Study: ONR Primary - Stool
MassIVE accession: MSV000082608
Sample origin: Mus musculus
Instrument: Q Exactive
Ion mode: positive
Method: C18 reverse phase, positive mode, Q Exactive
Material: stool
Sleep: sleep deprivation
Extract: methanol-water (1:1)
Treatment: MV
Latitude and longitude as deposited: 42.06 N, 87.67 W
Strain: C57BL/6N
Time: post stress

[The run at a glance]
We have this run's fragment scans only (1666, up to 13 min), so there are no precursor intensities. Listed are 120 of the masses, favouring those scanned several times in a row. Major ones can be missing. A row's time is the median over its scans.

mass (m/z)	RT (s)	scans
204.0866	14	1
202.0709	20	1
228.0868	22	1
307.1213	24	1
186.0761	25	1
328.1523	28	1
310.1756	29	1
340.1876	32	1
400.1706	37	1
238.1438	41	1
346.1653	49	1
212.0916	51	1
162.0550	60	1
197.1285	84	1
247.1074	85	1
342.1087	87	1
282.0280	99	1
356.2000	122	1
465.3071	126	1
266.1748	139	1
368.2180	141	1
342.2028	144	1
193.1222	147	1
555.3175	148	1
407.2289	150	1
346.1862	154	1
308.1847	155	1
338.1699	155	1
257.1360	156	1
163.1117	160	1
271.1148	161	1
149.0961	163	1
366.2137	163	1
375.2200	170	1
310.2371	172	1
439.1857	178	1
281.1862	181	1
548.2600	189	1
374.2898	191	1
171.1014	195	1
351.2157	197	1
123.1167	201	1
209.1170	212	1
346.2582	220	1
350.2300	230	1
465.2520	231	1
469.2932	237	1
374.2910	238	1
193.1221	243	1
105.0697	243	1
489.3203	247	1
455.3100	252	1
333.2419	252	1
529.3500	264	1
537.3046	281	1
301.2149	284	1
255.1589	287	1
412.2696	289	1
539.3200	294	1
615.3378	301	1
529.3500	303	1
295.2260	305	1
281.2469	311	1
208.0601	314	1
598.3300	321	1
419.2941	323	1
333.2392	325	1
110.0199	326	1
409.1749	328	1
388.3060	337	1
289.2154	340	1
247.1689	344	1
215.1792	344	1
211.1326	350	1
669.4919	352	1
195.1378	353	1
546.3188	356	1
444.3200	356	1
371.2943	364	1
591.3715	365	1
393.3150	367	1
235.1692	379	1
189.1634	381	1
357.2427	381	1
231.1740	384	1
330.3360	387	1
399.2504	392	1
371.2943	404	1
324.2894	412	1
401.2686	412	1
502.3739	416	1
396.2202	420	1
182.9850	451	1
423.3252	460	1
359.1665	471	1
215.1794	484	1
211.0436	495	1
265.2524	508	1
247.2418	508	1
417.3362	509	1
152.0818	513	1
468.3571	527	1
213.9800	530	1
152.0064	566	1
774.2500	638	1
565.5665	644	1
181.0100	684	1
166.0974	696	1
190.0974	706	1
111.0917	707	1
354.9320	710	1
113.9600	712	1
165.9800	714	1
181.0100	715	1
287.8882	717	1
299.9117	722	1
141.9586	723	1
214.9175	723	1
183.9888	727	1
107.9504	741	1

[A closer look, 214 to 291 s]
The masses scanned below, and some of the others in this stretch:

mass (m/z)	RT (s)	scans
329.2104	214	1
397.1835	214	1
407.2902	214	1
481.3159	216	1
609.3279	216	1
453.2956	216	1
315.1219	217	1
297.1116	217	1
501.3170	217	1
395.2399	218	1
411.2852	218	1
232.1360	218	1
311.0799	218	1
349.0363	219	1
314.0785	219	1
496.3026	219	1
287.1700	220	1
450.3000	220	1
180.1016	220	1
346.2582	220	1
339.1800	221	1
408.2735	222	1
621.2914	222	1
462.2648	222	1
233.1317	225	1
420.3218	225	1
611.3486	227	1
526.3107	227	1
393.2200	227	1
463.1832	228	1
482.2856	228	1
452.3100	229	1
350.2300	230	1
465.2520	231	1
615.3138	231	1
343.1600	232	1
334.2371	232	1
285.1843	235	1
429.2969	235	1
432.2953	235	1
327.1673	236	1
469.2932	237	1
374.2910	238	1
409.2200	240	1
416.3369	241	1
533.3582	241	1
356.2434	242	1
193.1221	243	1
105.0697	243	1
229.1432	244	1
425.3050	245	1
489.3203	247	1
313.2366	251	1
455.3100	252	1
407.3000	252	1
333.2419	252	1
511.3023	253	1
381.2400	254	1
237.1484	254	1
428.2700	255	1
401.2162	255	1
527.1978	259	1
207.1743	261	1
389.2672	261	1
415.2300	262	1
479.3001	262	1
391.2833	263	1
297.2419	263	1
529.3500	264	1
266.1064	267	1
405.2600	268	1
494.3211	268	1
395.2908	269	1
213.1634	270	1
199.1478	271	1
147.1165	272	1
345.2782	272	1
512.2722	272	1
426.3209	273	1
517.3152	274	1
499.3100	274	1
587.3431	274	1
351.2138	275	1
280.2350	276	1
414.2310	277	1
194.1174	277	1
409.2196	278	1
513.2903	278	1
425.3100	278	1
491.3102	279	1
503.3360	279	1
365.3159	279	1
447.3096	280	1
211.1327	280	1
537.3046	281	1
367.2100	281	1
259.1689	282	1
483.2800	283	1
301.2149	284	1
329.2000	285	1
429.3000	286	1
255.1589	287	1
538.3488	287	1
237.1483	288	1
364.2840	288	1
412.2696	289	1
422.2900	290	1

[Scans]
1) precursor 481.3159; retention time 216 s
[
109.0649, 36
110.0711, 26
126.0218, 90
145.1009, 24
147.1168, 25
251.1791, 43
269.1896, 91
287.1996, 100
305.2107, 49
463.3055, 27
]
Ion C27H45O7+, likely [M+H]+ of C27H44O7; structure open. This scan alone may not settle the call.
Fragment ions:
109.0649 C7H9O+
145.1009 C11H13+
147.1168 C11H15+
251.1791 C19H23+
287.1996 C19H27O2+
305.2107 C19H29O3+
463.3055 C27H43O6+

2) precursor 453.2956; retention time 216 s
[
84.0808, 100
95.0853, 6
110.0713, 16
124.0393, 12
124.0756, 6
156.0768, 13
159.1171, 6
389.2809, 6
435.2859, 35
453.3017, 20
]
Best ion formula, uncertain: C24H41N2O6+. This scan alone may not settle the call.
Fragment ions:
84.0808 C5H10N+
95.0853 C7H11+
124.0393 C6H6NO2+
124.0756 C7H10NO+
159.1171 C12H15+
389.2809 C23H37N2O3+
435.2859 C24H39N2O5+

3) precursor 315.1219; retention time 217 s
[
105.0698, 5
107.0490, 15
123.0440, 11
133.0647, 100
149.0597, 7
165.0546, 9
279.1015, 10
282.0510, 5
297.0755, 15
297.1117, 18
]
Ion C18H19O5+, likely [M+H]+ of C18H18O5; structure open. Class: Furanoid lignans.
Fragment ions:
105.0698 C8H9+
107.0490 C7H7O+
123.0440 C7H7O2+
133.0647 C9H9O+
149.0597 C9H9O2+
165.0546 C9H9O3+
279.1015 C18H15O3+
297.1117 C18H17O4+
Chance of each structure for C18H18O5 [M+H]+:
5-Hydroxyenterolactone, O=C1OCC(Cc2cccc(O)c2)C1Cc1cc(O)cc(O)c1, p=0.26
4'-Hydroxyenterolactone, O=C1OCC(Cc2ccc(O)c(O)c2)C1Cc1cccc(O)c1, p=0.10
4-Hydroxyenterolactone, O=C1OCC(Cc2cccc(O)c2)C1Cc1ccc(O)c(O)c1, p=0.08
6'-Hydroxyenterolactone, O=C1OCC(Cc2cc(O)ccc2O)C1Cc1cccc(O)c1, p=0.04
6-Hydroxyenterolactone, O=C1OCC(Cc2cccc(O)c2)C1Cc1cc(O)ccc1O, p=0.04
other, p=0.48

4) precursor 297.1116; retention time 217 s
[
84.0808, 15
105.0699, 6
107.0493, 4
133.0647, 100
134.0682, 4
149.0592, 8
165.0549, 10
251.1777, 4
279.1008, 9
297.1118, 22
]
Comes out with scan 3, and the two masses fit one molecule, C18H18O5, as [M+H]+ there and [M+H-H2O]+ here. Going by this scan only: Fragments with one fitting formula: 105.0699 C8H9+, 84.0808 C5H10N+. Ranked ion formulas (unconfirmed): C10H21N2O6S+ 0.14. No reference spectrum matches.

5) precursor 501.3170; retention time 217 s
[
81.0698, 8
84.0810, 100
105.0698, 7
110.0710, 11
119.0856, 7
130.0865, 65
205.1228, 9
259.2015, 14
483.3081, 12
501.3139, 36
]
Mass differences fit H2O to 483.3081. Fragments with one fitting formula: 130.0865 C6H12NO2+, 119.0856 C9H11+, 110.0710 C5H8N3+, 105.0698 C8H9+, 84.0810 C5H10N+, 81.0698 C6H9+. Ranked ion formulas (unconfirmed): C26H41N6O4+ 0.12. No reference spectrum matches.

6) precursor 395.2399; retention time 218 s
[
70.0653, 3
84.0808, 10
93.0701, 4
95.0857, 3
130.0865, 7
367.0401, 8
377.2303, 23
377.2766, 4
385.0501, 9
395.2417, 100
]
Mass differences fit H2O to 377.2303. Fragments with one fitting formula: 130.0865 C6H12NO2+, 95.0857 C7H11+, 93.0701 C7H9+, 84.0808 C5H10N+, 70.0653 C4H8N+. No formula scored well. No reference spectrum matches.

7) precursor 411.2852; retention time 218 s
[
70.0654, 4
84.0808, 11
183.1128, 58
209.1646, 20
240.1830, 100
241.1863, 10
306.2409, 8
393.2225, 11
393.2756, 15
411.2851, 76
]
Best ion formula, uncertain: C22H39N2O5+. This scan alone may not settle the call.
Fragment ions:
70.0654 C4H8N+
84.0808 C5H10N+
183.1128 C9H15N2O2+
209.1646 C12H21N2O+
393.2756 C22H37N2O4+
411.2851 precursor

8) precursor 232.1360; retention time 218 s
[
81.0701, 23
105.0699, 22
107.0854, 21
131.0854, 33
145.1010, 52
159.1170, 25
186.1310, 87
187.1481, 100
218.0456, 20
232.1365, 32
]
Best ion formula, uncertain: C11H22NO2S+.
Fragment ions:
81.0701 C6H9+
105.0699 C8H9+
107.0854 C8H11+
131.0854 C10H11+
145.1010 C11H13+
186.1310 C10H20NS+
232.1365 precursor
Chance of each structure for C11H21NO2S [M+H]+:
2-heptyl-1,3-thiazolidine-4-carboxylic acid, CCCCCCCC1NC(C(=O)O)CS1, p=0.15
other, p=0.85

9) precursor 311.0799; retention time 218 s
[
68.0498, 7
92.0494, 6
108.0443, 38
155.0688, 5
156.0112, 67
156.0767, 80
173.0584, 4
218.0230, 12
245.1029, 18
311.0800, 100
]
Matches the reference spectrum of Sulfadimethoxine. Formula C12H14N4O4S, ion [M+H]+, structure COc1cc(NS(=O)(=O)c2ccc(N)cc2)nc(OC)n1. Regioisomers cannot be ruled out by MS2.
Fragment ions:
92.0494 C6H6N+ from *c1ccc(N)cc1
108.0443 C6H6NO+
156.0112 C6H6NO2S+ from *S(=O)(=O)c1ccc(N)cc1
156.0767 C6H10N3O2+ from *Nc1cc(OC)nc(OC)n1
218.0230 C6H8N3O4S+ from *S(=O)(=O)Nc1cc(OC)nc(OC)n1
245.1029 C12H13N4O2+
311.0800 precursor

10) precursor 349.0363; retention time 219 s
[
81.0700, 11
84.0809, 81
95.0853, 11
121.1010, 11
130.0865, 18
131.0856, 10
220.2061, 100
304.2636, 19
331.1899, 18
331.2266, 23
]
Appears at about the same time as scan 9, and the two masses fit one molecule, C12H14N4O4S, as [M+H]+ there and [M+K]+ here. So this ion is probably C12H14KN4O4S+.

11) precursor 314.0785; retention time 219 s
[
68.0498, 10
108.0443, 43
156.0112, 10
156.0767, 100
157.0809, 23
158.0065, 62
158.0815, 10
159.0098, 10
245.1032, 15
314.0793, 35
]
Fragments with one fitting formula: 156.0767 C6H10N3O2+, 108.0443 C6H6NO+, 68.0498 C4H6N+. No formula scored well. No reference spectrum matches.

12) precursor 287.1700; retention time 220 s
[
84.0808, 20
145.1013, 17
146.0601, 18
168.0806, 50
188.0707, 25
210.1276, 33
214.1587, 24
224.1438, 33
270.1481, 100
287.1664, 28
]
Fragments with one fitting formula: 84.0808 C5H10N+. No formula scored well. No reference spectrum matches.

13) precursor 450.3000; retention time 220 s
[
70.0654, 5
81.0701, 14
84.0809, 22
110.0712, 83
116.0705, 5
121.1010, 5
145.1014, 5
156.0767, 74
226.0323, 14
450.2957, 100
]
Fragments with one fitting formula: 156.0767 C6H10N3O2+, 145.1014 C11H13+, 121.1010 C9H13+, 116.0705 C5H10NO2+, 110.0712 C5H8N3+, 84.0809 C5H10N+, 81.0701 C6H9+, 70.0654 C4H8N+. No formula scored well. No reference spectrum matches.

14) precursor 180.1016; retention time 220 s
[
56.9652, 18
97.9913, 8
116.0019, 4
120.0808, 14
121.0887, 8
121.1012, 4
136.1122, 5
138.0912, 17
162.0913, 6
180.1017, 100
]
Composition C10H14NO2+; not identified further.
Fragment ions:
120.0808 C8H10N+
121.0887 C8H11N+•
121.1012 C9H13+
136.1122 C9H14N+
138.0912 C8H12NO+
162.0913 C10H12NO+
180.1017 precursor

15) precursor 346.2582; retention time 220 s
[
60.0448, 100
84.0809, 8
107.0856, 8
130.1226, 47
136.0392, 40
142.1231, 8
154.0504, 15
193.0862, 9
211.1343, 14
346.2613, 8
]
Ion C18H36NO5+, likely [M+H]+ of C18H35NO5; structure open. This scan alone may not settle the call.
Fragment ions:
60.0448 C2H6NO+
84.0809 C5H10N+
107.0856 C8H11+
130.1226 C7H16NO+
136.0392 C7H6NO2+
142.1231 C8H16NO+
154.0504 C7H8NO3+
346.2613 precursor

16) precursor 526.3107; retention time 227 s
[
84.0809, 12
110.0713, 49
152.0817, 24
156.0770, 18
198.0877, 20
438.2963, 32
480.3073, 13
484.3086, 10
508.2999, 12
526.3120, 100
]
Ion C26H44N3O8+, likely [M+H]+ of C26H43N3O8; structure open.
Fragment ions:
84.0809 C5H10N+
110.0713 C5H8N3+
152.0817 C7H10N3O+
156.0770 C6H10N3O2+
198.0877 C8H12N3O3+
438.2963 C23H40N3O5+
480.3073 C25H42N3O6+
508.2999 C26H42N3O7+
526.3120 precursor

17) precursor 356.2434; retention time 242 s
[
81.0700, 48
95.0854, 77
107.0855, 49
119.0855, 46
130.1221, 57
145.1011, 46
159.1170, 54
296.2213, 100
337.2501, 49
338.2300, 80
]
Composition C19H34NO5+; not identified further.
Fragment ions:
81.0700 C6H9+
95.0854 C7H11+
107.0855 C8H11+
119.0855 C9H11+
130.1221 C7H16NO+
145.1011 C11H13+
159.1170 C12H15+
296.2213 C17H30NO3+

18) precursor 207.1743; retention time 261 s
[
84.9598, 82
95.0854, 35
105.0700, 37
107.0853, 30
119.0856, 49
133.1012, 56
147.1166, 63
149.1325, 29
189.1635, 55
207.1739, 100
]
Ion C14H23O+, likely [M+H]+ of C14H22O; structure open.
Fragment ions:
95.0854 C7H11+
105.0700 C8H9+
107.0853 C8H11+
119.0856 C9H11+
133.1012 C10H13+
147.1166 C11H15+
149.1325 C11H17+
189.1635 C14H21+
207.1739 precursor

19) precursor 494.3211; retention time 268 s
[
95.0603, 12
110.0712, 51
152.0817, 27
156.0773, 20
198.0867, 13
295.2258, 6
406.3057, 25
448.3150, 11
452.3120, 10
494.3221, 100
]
Ion C26H44N3O6+, likely [M+H]+ of C26H43N3O6; structure open. Class: Carboxylic acids and derivatives.
Fragment ions:
95.0603 C5H7N2+
110.0712 C5H8N3+
152.0817 C7H10N3O+
156.0773 C6H10N3O2+
198.0867 C8H12N3O3+
295.2258 C18H31O3+
406.3057 C23H40N3O3+
448.3150 C25H42N3O4+
452.3120 C24H42N3O5+
494.3221 precursor
Chance of each structure for C26H43N3O6 [M+H]+:
CC(=O)N(C(=O)CCCCCCCCCCCCCCCCC(=O)O)C(Cc1cnc[nH]1)C(=O)O (in silico), p=0.17
other, p=0.83

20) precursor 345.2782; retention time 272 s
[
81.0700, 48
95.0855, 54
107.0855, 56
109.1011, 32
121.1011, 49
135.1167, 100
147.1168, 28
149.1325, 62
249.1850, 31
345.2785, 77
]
Composition C23H37O2+; not identified further.
Fragment ions:
81.0700 C6H9+
95.0855 C7H11+
107.0855 C8H11+
109.1011 C8H13+
121.1011 C9H13+
135.1167 C10H15+
147.1168 C11H15+
149.1325 C11H17+
249.1850 C16H25O2+
345.2785 precursor

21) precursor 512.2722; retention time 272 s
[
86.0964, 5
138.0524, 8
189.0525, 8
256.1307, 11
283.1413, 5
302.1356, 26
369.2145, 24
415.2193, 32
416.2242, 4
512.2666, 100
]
Fragments with one fitting formula: 86.0964 C5H12N+. No formula scored well. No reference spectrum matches.

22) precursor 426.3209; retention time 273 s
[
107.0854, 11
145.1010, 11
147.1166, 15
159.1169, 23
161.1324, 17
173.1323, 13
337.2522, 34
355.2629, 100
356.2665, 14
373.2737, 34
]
Likely Muricholic acid, CC(CCC(=O)O)C1CCC2C3C(O)C(O)C4CC(O)CCC4(C)C3CCC12C (C24H40O5, [M+NH4]+).
Fragment ions:
107.0854 C8H11+
145.1010 C11H13+
147.1166 C11H15+
159.1169 C12H15+
161.1324 C12H17+
173.1323 C13H17+
337.2522 C24H33O+
355.2629 C24H35O2+
373.2737 C24H37O3+
Chance of each structure for C24H40O5 [M+NH4]+:
Muricholic acid, CC(CCC(=O)O)C1CCC2C3C(O)C(O)C4CC(O)CCC4(C)C3CCC12C, p=0.73
CC(CCC(=O)O)C1CCC2C3C(O)CC4CC(O)CCC4(C)C3C(O)CC12C, p=0.05
other, p=0.22

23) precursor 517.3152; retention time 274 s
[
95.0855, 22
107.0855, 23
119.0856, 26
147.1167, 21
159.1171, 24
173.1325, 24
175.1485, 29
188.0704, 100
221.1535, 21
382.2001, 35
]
Best ion formula, uncertain: C30H45O7+. This scan alone may not settle the call.
Fragment ions:
95.0855 C7H11+
107.0855 C8H11+
119.0856 C9H11+
147.1167 C11H15+
159.1171 C12H15+
173.1325 C13H17+
175.1485 C13H19+
221.1535 C14H21O2+
382.2001 C20H30O7+•

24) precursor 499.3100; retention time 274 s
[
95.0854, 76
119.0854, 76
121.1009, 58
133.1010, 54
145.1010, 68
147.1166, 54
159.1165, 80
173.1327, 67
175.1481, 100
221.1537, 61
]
Fragments with one fitting formula: 173.1327 C13H17+, 159.1165 C12H15+, 147.1166 C11H15+, 145.1010 C11H13+, 133.1010 C10H13+, 121.1009 C9H13+, 119.0854 C9H11+, 95.0854 C7H11+. No formula scored well. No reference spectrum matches.

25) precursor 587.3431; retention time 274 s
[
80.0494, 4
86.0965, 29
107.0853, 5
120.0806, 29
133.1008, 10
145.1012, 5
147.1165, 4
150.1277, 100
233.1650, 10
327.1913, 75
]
Ion C31H47N4O7+, likely [M+H]+ of C31H46N4O7; structure open.
Fragment ions:
80.0494 C5H6N+
86.0965 C5H12N+
107.0853 C8H11+
120.0806 C8H10N+
133.1008 C10H13+
145.1012 C11H13+
147.1165 C11H15+
150.1277 C10H16N+
233.1650 C14H21N2O+
327.1913 C16H27N2O5+

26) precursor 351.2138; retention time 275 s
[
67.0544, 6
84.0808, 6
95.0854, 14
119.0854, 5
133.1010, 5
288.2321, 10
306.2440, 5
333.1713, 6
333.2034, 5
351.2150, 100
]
Mass differences fit H2O to 333.2034. Fragments with one fitting formula: 133.1010 C10H13+, 119.0854 C9H11+, 95.0854 C7H11+, 84.0808 C5H10N+, 67.0544 C5H7+. No formula scored well. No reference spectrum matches.

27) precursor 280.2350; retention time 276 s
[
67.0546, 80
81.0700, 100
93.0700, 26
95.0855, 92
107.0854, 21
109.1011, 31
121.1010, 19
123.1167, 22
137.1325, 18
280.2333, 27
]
Composition C18H31O2+; not identified further. What was isolated is the M+1 isotope of that ion.

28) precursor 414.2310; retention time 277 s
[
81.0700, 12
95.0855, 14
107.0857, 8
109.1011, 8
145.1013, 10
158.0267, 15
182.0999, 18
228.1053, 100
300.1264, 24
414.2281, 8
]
Ranked ion formulas (unconfirmed): C21H36NO5S+ 0.87. If right, neutral C21H35NO5S, [M+H]+. Under C21H36NO5S+: assigned product ions: 300.1264 C14H22NO4S+, 228.1053 C11H18NO2S+, 182.0999 C10H16NS+, 158.0267 C6H8NO2S+, 145.1013 C11H13+, 109.1011 C8H13+, 107.0857 C8H11+, 95.0855 C7H11+, 81.0700 C6H9+. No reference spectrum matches.

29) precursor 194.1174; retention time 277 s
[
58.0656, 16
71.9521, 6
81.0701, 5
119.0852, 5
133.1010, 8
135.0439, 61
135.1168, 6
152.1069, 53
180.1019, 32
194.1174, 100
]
Best ion formula, uncertain: C11H16NO2+.
Fragment ions:
58.0656 C3H8N+
81.0701 C6H9+
119.0852 C9H11+
133.1010 C10H13+
135.0439 C8H7O2+
135.1168 C10H15+
152.1069 C9H14NO+
180.1019 C10H14NO2+
194.1174 precursor

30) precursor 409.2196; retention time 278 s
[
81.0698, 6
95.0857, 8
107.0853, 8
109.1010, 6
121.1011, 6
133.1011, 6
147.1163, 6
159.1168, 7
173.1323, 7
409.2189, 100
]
Fragments with one fitting formula: 173.1323 C13H17+, 159.1168 C12H15+, 147.1163 C11H15+, 133.1011 C10H13+, 121.1011 C9H13+, 109.1010 C8H13+, 107.0853 C8H11+, 95.0857 C7H11+, 81.0698 C6H9+. Ranked ion formulas (unconfirmed): C20H34NaO7+ 0.44. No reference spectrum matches.

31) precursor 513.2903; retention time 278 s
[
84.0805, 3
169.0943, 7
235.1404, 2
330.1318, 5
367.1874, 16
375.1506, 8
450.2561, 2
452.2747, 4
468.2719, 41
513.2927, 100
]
Best ion formula, uncertain: C27H42N2NaO6+. This ion alone may not settle the call.
Fragment ions:
84.0805 C5H10N+
169.0943 C6H14N2NaO2+
330.1318 C16H21NNaO5+
468.2719 C26H39NNaO5+
513.2927 precursor

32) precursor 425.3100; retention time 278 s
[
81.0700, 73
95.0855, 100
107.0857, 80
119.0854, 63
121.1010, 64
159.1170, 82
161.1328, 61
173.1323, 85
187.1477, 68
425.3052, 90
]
Best ion formula, uncertain: C24H42NO5+. What was isolated is the M+1 isotope of that ion.

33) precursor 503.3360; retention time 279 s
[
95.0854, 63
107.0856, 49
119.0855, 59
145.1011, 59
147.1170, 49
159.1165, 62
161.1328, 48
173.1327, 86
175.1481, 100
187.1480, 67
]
[M+H]+ of C30H46O6; a weak lead is ilexgeninA, CC1CCC2(C(=O)O)CCC3(C)C(=CCC4C5(C)CCC(O)C(C)(C(=O)O)C5CCC43C)C2C1(C)O or something close to it. Class: Prenol lipids.
Fragment ions:
95.0854 C7H11+
107.0856 C8H11+
119.0855 C9H11+
145.1011 C11H13+
147.1170 C11H15+
159.1165 C12H15+
161.1328 C12H17+
173.1327 C13H17+
175.1481 C13H19+
187.1480 C14H19+

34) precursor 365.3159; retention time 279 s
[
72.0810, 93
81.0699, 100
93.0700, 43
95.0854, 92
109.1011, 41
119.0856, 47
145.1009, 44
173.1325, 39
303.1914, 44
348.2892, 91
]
Composition C22H41N2O2+; not identified further.
Fragment ions:
72.0810 C4H10N+
81.0699 C6H9+
93.0700 C7H9+
95.0854 C7H11+
109.1011 C8H13+
119.0856 C9H11+
145.1009 C11H13+
173.1325 C13H17+
348.2892 C22H38NO2+

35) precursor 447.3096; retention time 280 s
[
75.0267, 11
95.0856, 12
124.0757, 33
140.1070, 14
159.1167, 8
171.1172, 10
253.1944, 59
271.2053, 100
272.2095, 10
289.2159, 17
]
Ion C27H43O5+, likely [M+H]+ of C27H42O5; structure open.
Fragment ions:
95.0856 C7H11+
159.1167 C12H15+
171.1172 C13H15+
253.1944 C19H25+
271.2053 C19H27O+
289.2159 C19H29O2+

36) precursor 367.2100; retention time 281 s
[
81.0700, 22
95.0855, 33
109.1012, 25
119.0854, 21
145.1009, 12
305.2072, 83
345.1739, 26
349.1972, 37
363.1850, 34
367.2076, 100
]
Fragments with one fitting formula: 145.1009 C11H13+, 119.0854 C9H11+, 109.1012 C8H13+, 95.0855 C7H11+, 81.0700 C6H9+. No formula scored well. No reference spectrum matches.

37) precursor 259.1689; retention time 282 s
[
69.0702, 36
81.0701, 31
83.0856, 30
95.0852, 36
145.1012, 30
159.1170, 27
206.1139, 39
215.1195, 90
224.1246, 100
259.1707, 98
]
Fragments with one fitting formula: 159.1170 C12H15+, 145.1012 C11H13+, 95.0852 C7H11+, 83.0856 C6H11+, 81.0701 C6H9+, 69.0702 C5H9+. No formula scored well. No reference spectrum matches.

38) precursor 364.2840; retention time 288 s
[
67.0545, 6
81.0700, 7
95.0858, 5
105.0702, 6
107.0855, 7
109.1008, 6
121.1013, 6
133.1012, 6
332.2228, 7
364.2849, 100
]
Composition C22H38NO3+; not identified further.
Fragment ions:
67.0545 C5H7+
81.0700 C6H9+
95.0858 C7H11+
105.0702 C8H9+
107.0855 C8H11+
109.1008 C8H13+
121.1013 C9H13+
133.1012 C10H13+
364.2849 precursor

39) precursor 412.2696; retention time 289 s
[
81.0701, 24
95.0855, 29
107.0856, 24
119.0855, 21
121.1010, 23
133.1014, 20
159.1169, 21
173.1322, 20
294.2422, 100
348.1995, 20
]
Composition C22H38NO6+; not identified further.
Fragment ions:
81.0701 C6H9+
95.0855 C7H11+
107.0856 C8H11+
119.0855 C9H11+
121.1010 C9H13+
133.1014 C10H13+
159.1169 C12H15+
173.1322 C13H17+
294.2422 C18H32NO2+

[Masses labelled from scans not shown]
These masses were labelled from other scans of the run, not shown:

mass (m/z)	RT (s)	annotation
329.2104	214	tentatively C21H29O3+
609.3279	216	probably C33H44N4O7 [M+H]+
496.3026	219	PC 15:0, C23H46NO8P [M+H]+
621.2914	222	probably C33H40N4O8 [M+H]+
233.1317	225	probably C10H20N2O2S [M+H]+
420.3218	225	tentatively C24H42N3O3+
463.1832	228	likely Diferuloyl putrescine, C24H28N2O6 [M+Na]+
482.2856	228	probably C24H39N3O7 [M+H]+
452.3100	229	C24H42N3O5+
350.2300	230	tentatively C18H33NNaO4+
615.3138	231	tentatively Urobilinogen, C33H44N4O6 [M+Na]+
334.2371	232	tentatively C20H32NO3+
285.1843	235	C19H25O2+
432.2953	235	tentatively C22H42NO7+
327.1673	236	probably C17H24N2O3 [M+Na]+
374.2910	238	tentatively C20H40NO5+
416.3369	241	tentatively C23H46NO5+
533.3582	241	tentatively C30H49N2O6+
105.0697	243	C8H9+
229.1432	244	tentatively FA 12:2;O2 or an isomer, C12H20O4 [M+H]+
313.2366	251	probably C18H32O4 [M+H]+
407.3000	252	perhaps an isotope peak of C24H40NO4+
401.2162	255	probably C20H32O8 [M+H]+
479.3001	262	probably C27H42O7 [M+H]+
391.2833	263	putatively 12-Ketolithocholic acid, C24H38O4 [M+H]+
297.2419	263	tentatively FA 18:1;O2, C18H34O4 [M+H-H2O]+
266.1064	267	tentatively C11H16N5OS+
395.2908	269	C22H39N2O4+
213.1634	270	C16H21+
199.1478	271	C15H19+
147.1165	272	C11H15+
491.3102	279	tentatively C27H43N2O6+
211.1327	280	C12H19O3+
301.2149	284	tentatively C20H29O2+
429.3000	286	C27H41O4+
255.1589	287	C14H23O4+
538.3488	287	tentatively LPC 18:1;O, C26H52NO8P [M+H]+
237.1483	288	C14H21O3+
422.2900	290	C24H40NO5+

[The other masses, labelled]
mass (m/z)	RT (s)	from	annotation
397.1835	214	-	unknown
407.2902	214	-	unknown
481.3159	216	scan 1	probably C27H44O7 [M+H]+
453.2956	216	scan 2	tentatively C24H41N2O6+
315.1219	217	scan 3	probably C18H18O5 [M+H]+
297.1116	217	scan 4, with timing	probably [M+H-H2O]+ of the molecule that gives 315.1219 (C18H18O5)
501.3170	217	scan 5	unknown
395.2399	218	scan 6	unknown
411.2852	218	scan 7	tentatively C22H39N2O5+
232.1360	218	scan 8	tentatively C11H22NO2S+
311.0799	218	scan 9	putatively Sulfadimethoxine, C12H14N4O4S [M+H]+, often an added standard
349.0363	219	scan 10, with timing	probably [M+K]+ of the molecule that gives 311.0799 (putatively Sulfadimethoxine), often an added standard
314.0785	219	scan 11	unknown
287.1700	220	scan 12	unknown
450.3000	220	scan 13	unknown
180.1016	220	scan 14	C10H14NO2+
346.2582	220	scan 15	probably C18H35NO5 [M+H]+
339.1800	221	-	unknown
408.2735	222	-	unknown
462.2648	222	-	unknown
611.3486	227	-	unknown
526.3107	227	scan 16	probably C26H43N3O8 [M+H]+
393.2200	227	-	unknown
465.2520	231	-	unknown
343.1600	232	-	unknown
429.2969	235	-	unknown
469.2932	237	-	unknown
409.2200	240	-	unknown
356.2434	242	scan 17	C19H34NO5+
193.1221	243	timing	probably [M+H-2H2O]+ of the molecule that gives 229.1432 (tentatively FA 12:2;O2 or an isomer)
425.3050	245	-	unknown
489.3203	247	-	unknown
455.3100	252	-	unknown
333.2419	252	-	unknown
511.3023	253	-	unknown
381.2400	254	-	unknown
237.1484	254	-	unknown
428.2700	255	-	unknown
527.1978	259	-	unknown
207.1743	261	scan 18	probably C14H22O [M+H]+
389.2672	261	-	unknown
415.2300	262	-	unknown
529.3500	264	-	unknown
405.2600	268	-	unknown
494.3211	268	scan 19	probably C26H43N3O6 [M+H]+
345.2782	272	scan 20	C23H37O2+
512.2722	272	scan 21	unknown
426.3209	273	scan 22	likely Muricholic acid, C24H40O5 [M+NH4]+
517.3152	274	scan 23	tentatively C30H45O7+
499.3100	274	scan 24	unknown
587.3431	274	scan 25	probably C31H46N4O7 [M+H]+
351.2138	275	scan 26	unknown
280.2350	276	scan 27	perhaps an isotope peak of C18H31O2+
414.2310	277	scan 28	unknown
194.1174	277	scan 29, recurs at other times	tentatively C11H16NO2+ (perhaps background, or a peak's tail)
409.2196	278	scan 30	unknown
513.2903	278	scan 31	tentatively C27H42N2NaO6+
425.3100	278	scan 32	perhaps an isotope peak of C24H42NO5+
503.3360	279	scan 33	tentatively ilexgeninA or an isomer, C30H46O6 [M+H]+
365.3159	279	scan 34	C22H41N2O2+
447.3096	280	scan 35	probably C27H42O5 [M+H]+
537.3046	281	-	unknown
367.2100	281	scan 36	unknown
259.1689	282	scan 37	unknown
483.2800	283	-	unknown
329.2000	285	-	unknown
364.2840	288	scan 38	C22H38NO3+
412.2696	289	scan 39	C22H38NO6+

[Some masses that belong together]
- At 217 s, 2 masses probably come from one molecule, C18H18O5: 315.1219 [M+H]+ and 297.1116 [M+H-H2O]+.
- At 218 s, 2 masses probably come from one molecule, putatively Sulfadimethoxine (C12H14N4O4S), often an added standard: 311.0799 [M+H]+ and 349.0363 [M+K]+.
- At 244 s, 2 masses probably come from one molecule, tentatively FA 12:2;O2 or an isomer (C12H20O4): 229.1432 [M+H]+ and 193.1221 [M+H-2H2O]+.